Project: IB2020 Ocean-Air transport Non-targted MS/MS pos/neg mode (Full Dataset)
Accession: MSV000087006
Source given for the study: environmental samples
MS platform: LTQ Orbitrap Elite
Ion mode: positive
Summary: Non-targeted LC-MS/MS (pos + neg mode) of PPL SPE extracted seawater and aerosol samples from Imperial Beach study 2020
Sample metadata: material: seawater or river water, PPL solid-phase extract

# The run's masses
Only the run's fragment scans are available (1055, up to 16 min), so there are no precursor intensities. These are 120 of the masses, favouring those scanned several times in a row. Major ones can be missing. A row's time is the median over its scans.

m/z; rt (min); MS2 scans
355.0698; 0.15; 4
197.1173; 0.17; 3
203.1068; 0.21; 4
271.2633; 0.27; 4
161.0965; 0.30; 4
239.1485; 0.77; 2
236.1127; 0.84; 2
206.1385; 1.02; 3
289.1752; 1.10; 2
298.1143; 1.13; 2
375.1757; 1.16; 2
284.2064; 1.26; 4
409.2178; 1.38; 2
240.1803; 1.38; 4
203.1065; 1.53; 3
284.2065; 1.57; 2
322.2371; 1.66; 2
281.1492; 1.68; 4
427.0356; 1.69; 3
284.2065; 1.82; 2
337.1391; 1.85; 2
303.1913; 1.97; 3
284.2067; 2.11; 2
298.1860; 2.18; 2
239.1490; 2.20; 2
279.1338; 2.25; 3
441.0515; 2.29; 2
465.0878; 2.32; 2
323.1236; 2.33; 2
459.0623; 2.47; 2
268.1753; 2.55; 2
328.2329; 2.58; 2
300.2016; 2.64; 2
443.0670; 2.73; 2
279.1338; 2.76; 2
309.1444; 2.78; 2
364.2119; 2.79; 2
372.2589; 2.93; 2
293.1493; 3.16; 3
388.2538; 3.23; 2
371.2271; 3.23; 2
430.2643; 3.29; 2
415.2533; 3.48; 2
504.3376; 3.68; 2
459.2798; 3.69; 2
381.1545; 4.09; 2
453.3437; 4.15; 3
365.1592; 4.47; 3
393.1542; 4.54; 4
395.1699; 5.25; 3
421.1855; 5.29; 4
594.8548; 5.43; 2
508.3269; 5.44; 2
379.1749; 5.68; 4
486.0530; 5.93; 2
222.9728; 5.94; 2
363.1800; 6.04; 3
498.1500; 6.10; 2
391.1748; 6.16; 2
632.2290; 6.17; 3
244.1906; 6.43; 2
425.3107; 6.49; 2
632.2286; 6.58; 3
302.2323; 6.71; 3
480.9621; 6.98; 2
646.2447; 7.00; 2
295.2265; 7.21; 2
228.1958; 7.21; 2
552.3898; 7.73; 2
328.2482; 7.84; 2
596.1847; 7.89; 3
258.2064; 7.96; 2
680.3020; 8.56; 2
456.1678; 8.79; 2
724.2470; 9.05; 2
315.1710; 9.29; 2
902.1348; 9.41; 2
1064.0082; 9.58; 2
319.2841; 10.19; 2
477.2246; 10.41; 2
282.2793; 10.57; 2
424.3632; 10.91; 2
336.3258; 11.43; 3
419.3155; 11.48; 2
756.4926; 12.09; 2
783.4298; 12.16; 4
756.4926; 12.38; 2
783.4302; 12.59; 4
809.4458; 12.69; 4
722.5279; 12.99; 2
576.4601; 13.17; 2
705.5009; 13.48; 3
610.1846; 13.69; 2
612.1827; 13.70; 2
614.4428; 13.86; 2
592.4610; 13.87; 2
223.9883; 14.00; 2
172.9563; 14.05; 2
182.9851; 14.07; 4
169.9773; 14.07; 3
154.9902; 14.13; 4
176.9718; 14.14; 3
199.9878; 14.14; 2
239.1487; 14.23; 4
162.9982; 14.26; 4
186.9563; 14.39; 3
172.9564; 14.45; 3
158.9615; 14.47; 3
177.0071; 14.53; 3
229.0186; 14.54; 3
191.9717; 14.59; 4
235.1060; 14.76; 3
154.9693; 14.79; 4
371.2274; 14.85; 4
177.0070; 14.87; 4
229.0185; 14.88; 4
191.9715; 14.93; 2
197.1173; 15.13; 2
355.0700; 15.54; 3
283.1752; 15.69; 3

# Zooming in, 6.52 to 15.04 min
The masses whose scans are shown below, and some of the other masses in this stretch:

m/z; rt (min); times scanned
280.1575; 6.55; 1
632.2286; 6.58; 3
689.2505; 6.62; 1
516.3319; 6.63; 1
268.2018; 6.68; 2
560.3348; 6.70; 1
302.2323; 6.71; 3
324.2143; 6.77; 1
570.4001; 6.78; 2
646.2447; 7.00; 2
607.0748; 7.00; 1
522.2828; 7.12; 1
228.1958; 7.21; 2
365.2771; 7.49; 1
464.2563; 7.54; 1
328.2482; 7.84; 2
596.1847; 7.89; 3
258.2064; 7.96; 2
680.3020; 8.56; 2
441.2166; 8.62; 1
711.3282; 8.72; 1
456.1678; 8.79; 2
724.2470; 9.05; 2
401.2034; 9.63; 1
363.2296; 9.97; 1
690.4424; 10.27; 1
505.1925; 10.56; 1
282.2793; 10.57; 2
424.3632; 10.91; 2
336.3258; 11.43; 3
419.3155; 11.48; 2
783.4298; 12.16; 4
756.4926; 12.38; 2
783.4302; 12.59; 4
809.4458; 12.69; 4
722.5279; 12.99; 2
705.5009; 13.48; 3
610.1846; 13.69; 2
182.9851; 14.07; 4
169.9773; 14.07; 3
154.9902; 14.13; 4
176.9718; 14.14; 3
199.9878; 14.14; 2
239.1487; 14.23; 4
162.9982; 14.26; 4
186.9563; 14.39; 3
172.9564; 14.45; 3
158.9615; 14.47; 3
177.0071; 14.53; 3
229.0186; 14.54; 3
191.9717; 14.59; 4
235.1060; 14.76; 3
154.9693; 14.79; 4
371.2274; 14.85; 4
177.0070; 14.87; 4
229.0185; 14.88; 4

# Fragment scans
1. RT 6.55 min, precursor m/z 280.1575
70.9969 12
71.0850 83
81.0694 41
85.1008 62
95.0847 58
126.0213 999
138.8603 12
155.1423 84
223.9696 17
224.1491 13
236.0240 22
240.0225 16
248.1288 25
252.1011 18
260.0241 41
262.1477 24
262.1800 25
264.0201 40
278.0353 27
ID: Likely formula C12H25NO4S ([M+H]+, ion C12H26NO4S+). Class: Fatty Acyls.
Fragment ions:
- 155.1423 C10H19O+ (loss of C2H7NO3S)
- 126.0213 C2H8NO3S+ (loss of C10H18O)
- 95.0847 C7H11+
- 85.1008 C6H13+ (loss of C6H13NO4S)
- 81.0694 C6H9+
- 71.0850 C5H11+

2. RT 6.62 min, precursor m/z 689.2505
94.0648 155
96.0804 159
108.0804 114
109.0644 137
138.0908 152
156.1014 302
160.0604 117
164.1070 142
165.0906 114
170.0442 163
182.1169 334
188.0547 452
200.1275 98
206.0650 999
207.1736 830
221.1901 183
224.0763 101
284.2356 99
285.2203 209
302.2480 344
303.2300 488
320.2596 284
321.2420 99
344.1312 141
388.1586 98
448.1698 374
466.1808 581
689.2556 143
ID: By mass alone: 170.0442 C7H8NO4+, 165.0906 C10H13O2+, 156.1014 C8H14NO2+, 138.0908 C8H12NO+, 109.0644 C7H9O+, 108.0804 C7H10N+, 96.0804 C6H10N+, 94.0648 C6H8N+. No formula scored well. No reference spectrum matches.

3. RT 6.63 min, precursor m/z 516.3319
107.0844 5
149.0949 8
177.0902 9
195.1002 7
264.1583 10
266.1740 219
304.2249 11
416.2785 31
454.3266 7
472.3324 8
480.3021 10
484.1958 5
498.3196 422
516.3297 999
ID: The ion is C30H46NO6+.
Fragment ions:
- 516.3297 C30H46NO6+ precursor
- 498.3196 C30H44NO5+ (loss of H2O)
- 416.2785 C25H38NO4+ (loss of C5H8O2)
- 266.1740 C15H24NO3+

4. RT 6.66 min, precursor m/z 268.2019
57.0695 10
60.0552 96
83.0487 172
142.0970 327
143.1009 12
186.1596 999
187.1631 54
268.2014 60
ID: Ion formula probably C14H26N3O2+.
Fragment ions:
- 268.2014 C14H26N3O2+ precursor
- 186.1596 C9H20N3O+ (loss of C5H6O)
- 142.0970 C6H12N3O+ (loss of C8H14O)
- 83.0487 C5H7O+ (loss of C9H19N3O)

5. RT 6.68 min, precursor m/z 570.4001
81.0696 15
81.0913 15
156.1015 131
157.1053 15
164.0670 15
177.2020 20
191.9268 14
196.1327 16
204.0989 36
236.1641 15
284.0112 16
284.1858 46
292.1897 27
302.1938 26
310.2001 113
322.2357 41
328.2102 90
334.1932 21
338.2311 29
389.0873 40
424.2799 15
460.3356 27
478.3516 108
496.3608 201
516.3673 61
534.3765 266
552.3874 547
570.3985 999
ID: Likely formula C31H55NO8 ([M+H]+, ion C31H56NO8+).
Fragment ions:
- 570.3985 C31H56NO8+ precursor
- 552.3874 C31H54NO7+ (loss of H2O)
- 534.3765 C31H52NO6+ (loss of 2 H2O)
- 516.3673 C31H50NO5+ (loss of 3 H2O)
- 496.3608 C28H50NO6+ (loss of C3H6O2)
- 478.3516 C28H48NO5+ (loss of C3H8O3)
- 338.2311 C19H32NO4+
- 328.2102 C17H30NO5+
- 322.2357 C19H32NO3+
- 310.2001 C17H28NO4+
- 292.1897 C17H26NO3+
- 156.1015 C8H14NO2+

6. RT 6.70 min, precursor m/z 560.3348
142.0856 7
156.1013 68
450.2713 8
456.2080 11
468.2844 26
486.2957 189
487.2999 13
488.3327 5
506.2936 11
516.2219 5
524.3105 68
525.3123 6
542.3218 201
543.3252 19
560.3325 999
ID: Best formula C28H50NO8P as [M+H]+; not identified further.
Fragment ions:
- 560.3325 C28H51NO8P+ precursor
- 542.3218 C28H49NO7P+ (loss of H2O)
- 524.3105 C28H47NO6P+ (loss of 2 H2O)
- 486.2957 C25H45NO6P+ (loss of C3H6O2)
- 468.2844 C25H43NO5P+ (loss of C3H8O3)
- 156.1013 C8H14NO2+

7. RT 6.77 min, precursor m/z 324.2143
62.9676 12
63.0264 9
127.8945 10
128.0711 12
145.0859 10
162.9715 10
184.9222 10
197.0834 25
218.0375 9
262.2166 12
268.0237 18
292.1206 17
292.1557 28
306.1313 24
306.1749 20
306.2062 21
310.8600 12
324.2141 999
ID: Ion formula probably C16H31NNaO4+. Another ion of the same compound would help confirm this.

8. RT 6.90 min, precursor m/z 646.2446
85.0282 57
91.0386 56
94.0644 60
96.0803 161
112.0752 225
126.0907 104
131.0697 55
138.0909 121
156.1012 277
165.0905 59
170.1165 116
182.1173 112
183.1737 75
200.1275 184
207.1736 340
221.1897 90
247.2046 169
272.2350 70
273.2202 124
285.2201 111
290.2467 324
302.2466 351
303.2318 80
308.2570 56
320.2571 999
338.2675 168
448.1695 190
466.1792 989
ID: Losses from the precursor: C6H12O6 to 466.1792. Candidate ion formulas, none certain: C27H40N3O15+, score 0.54. If C27H40N3O15+: fragment formulas: 466.1792 C21H28N3O9+, 448.1695 C21H26N3O8+, 338.2675 C20H36NO3+, 320.2571 C20H34NO2+, 308.2570 C19H34NO2+, 302.2466 C20H32NO+, 290.2467 C19H32NO+, 285.2201 C20H29O+, 273.2202 C19H29O+, 247.2046 C17H27O+, 221.1897 C15H25O+, 207.1736 C14H23O+, 200.1275 C10H18NO3+, 183.1737 C12H23O+, 182.1173 C10H16NO2+, 170.1165 C9H16NO2+, 165.0905 C10H13O2+, 156.1012 C8H14NO2+, 138.0909 C8H12NO+, 131.0697 C6H11O3+, 126.0907 C7H12NO+, 112.0752 C6H10NO+, 96.0803 C6H10N+, 94.0644 C6H8N+, 91.0386 C3H7O3+, 85.0282 C4H5O2+. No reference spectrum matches.

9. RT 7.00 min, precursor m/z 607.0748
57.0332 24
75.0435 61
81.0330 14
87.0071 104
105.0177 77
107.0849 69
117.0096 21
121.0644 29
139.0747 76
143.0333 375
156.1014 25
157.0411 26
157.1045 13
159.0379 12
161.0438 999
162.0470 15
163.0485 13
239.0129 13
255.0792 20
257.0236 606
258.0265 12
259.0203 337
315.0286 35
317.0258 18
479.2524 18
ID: By mass alone: 161.0438 C6H9O5+, 143.0333 C6H7O4+, 139.0747 C8H11O2+, 107.0849 C8H11+, 105.0177 C3H5O4+, 87.0071 C3H3O3+, 75.0435 C3H7O2+. No formula scored well. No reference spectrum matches.

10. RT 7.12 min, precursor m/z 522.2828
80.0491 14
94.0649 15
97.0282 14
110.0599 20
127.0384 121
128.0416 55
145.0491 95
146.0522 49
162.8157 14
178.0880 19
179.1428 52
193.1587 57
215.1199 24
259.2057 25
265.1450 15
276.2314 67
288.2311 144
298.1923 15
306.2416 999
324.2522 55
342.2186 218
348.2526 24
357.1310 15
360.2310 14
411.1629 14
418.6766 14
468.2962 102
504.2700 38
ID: Losses from the precursor: C6H12O6 to 342.2186. By mass alone: 145.0491 C6H9O4+, 127.0384 C6H7O3+. No formula scored well. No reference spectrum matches.

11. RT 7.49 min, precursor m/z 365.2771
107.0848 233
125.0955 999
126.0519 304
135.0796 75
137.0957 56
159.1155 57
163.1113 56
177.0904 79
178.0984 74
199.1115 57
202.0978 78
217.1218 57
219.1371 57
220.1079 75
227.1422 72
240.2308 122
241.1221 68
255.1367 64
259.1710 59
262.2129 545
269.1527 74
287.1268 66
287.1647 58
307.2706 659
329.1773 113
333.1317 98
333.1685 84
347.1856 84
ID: By mass alone: 163.1113 C11H15O+, 137.0957 C9H13O+, 135.0796 C9H11O+, 125.0955 C8H13O+, 107.0848 C8H11+. No formula scored well. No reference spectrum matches.

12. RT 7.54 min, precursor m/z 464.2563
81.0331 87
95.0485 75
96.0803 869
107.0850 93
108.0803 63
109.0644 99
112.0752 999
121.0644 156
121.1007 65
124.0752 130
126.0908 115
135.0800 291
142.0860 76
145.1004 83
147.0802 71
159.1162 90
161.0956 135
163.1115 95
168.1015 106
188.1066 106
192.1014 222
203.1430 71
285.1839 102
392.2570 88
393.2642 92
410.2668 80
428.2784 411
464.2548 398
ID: Losses from the precursor: HCl to 428.2784. By mass alone: 168.1015 C9H14NO2+, 163.1115 C11H15O+, 159.1162 C12H15+, 145.1004 C11H13+, 142.0860 C7H12NO2+, 135.0800 C9H11O+, 126.0908 C7H12NO+, 124.0752 C7H10NO+, 121.1007 C9H13+, 121.0644 C8H9O+, 112.0752 C6H10NO+, 109.0644 C7H9O+, 108.0803 C7H10N+, 107.0850 C8H11+, 96.0803 C6H10N+, 95.0485 C6H7O+, 81.0331 C5H5O+. No formula scored well. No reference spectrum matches.

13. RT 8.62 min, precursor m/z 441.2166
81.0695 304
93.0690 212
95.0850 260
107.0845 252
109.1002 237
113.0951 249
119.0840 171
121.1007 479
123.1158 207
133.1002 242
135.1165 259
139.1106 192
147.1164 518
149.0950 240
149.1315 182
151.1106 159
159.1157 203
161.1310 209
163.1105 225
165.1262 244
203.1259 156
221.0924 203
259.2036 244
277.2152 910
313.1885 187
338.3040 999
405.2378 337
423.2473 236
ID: Losses from the precursor: HCl to 405.2378. By mass alone: 165.1262 C11H17O+, 159.1157 C12H15+, 151.1106 C10H15O+, 149.1315 C11H17+, 149.0950 C10H13O+, 147.1164 C11H15+, 135.1165 C10H15+, 133.1002 C10H13+, 123.1158 C9H15+, 121.1007 C9H13+, 95.0850 C7H11+, 93.0690 C7H9+, 81.0695 C6H9+. No formula scored well. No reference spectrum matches.

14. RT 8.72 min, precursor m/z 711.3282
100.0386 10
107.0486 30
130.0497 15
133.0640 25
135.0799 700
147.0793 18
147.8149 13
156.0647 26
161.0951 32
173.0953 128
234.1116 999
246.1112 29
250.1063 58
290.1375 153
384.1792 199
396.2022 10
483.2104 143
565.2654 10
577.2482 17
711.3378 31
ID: Ion formula probably C41H47N2O9+.
Fragment ions:
- 483.2104 C26H31N2O7+
- 384.1792 C22H26NO5+
- 290.1375 C16H20NO4+
- 250.1063 C13H16NO4+
- 234.1116 C13H16NO3+
- 173.0953 C12H13O+
- 135.0799 C9H11O+

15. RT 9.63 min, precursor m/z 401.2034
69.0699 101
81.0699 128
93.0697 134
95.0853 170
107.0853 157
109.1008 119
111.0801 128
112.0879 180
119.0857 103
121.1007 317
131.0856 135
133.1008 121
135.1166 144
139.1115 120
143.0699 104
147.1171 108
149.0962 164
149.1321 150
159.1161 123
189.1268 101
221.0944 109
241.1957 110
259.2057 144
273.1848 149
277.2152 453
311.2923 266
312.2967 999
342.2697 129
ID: By mass alone: 159.1161 C12H15+, 149.1321 C11H17+, 143.0699 C7H11O3+, 139.1115 C9H15O+, 135.1166 C10H15+, 133.1008 C10H13+, 121.1007 C9H13+, 111.0801 C7H11O+, 109.1008 C8H13+, 107.0853 C8H11+, 95.0853 C7H11+, 93.0697 C7H9+, 81.0699 C6H9+, 69.0699 C5H9+. No formula scored well. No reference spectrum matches.

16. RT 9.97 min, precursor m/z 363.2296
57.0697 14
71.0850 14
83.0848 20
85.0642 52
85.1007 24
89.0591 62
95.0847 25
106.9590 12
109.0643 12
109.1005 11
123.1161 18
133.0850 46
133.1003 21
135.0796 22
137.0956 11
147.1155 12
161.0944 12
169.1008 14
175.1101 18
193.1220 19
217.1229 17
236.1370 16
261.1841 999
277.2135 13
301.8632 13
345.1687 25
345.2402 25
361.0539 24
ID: Candidate ion formulas, none certain: C18H36O5P+, score 0.58. Top candidate: [M+H]+ of C18H35O5P. If C18H36O5P+: fragments: 261.1841 C17H25O2+, 85.0642 C5H9O+. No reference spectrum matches.

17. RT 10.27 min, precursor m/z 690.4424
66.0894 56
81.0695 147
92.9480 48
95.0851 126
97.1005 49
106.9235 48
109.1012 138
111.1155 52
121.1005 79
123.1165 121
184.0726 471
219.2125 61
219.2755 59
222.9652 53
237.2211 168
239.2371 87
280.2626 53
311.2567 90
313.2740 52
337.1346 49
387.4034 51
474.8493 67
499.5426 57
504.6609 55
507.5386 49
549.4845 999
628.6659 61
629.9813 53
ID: By mass alone: 123.1165 C9H15+, 121.1005 C9H13+, 95.0851 C7H11+, 81.0695 C6H9+. No formula scored well. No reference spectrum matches.

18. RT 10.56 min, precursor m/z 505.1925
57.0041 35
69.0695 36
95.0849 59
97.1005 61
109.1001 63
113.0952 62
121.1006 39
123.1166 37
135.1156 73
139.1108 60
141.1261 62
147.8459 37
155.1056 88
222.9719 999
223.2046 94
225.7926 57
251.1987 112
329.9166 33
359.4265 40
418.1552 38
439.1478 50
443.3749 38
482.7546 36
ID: By mass alone: 155.1056 C9H15O2+, 139.1108 C9H15O+, 113.0952 C7H13O+, 97.1005 C7H13+, 95.0849 C7H11+. No formula scored well. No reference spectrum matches.

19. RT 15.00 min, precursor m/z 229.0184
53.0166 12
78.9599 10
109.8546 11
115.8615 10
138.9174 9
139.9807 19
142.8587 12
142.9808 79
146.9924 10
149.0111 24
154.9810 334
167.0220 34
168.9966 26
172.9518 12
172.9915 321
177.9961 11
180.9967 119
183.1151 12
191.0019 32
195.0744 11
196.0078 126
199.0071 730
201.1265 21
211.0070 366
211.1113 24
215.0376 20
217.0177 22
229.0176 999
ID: Losses from the precursor: H2O to 211.0070, CH2O to 199.0071. No formula scored well. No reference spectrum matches.

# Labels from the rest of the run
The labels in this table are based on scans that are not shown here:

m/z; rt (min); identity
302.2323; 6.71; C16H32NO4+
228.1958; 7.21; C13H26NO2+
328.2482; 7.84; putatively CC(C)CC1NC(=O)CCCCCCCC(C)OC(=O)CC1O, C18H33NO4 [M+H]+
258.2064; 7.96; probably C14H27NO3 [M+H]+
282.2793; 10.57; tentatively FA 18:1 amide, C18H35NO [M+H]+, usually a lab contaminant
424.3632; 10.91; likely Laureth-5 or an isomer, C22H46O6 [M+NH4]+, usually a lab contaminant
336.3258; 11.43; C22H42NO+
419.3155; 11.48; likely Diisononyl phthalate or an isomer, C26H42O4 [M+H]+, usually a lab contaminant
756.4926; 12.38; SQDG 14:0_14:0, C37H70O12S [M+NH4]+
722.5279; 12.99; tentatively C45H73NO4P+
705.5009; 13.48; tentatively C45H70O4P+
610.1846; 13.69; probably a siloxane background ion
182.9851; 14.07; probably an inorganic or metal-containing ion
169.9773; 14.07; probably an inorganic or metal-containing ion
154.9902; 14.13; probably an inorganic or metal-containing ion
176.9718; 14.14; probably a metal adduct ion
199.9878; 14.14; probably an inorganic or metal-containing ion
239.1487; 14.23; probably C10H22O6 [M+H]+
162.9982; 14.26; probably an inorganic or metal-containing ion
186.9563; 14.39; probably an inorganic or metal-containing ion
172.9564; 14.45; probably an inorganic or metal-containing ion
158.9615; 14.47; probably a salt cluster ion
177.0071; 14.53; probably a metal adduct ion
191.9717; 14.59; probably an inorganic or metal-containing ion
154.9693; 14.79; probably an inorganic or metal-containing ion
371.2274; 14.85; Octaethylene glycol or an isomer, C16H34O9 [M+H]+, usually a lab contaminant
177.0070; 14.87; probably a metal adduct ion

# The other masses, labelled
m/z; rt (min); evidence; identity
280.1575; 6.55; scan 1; probably C12H25NO4S [M+H]+
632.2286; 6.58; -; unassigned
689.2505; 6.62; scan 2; unassigned
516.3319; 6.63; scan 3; C30H46NO6+
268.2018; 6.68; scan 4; tentatively C14H26N3O2+
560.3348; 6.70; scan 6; probably C28H50NO8P [M+H]+
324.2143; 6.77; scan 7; tentatively C16H31NNaO4+
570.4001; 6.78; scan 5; probably C31H55NO8 [M+H]+
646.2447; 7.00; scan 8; unassigned
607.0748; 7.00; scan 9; unassigned
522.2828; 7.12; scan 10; unassigned
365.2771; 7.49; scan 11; unassigned
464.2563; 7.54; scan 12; unassigned
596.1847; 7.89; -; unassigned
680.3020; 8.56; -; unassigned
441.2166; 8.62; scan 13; unassigned
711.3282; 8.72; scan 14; tentatively C41H47N2O9+
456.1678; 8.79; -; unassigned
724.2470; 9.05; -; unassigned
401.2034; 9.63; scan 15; unassigned
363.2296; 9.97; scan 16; unassigned
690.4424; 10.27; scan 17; unassigned
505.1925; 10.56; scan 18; unassigned
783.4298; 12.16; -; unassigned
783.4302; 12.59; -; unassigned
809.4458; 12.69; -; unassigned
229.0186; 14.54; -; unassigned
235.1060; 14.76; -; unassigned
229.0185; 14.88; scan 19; unassigned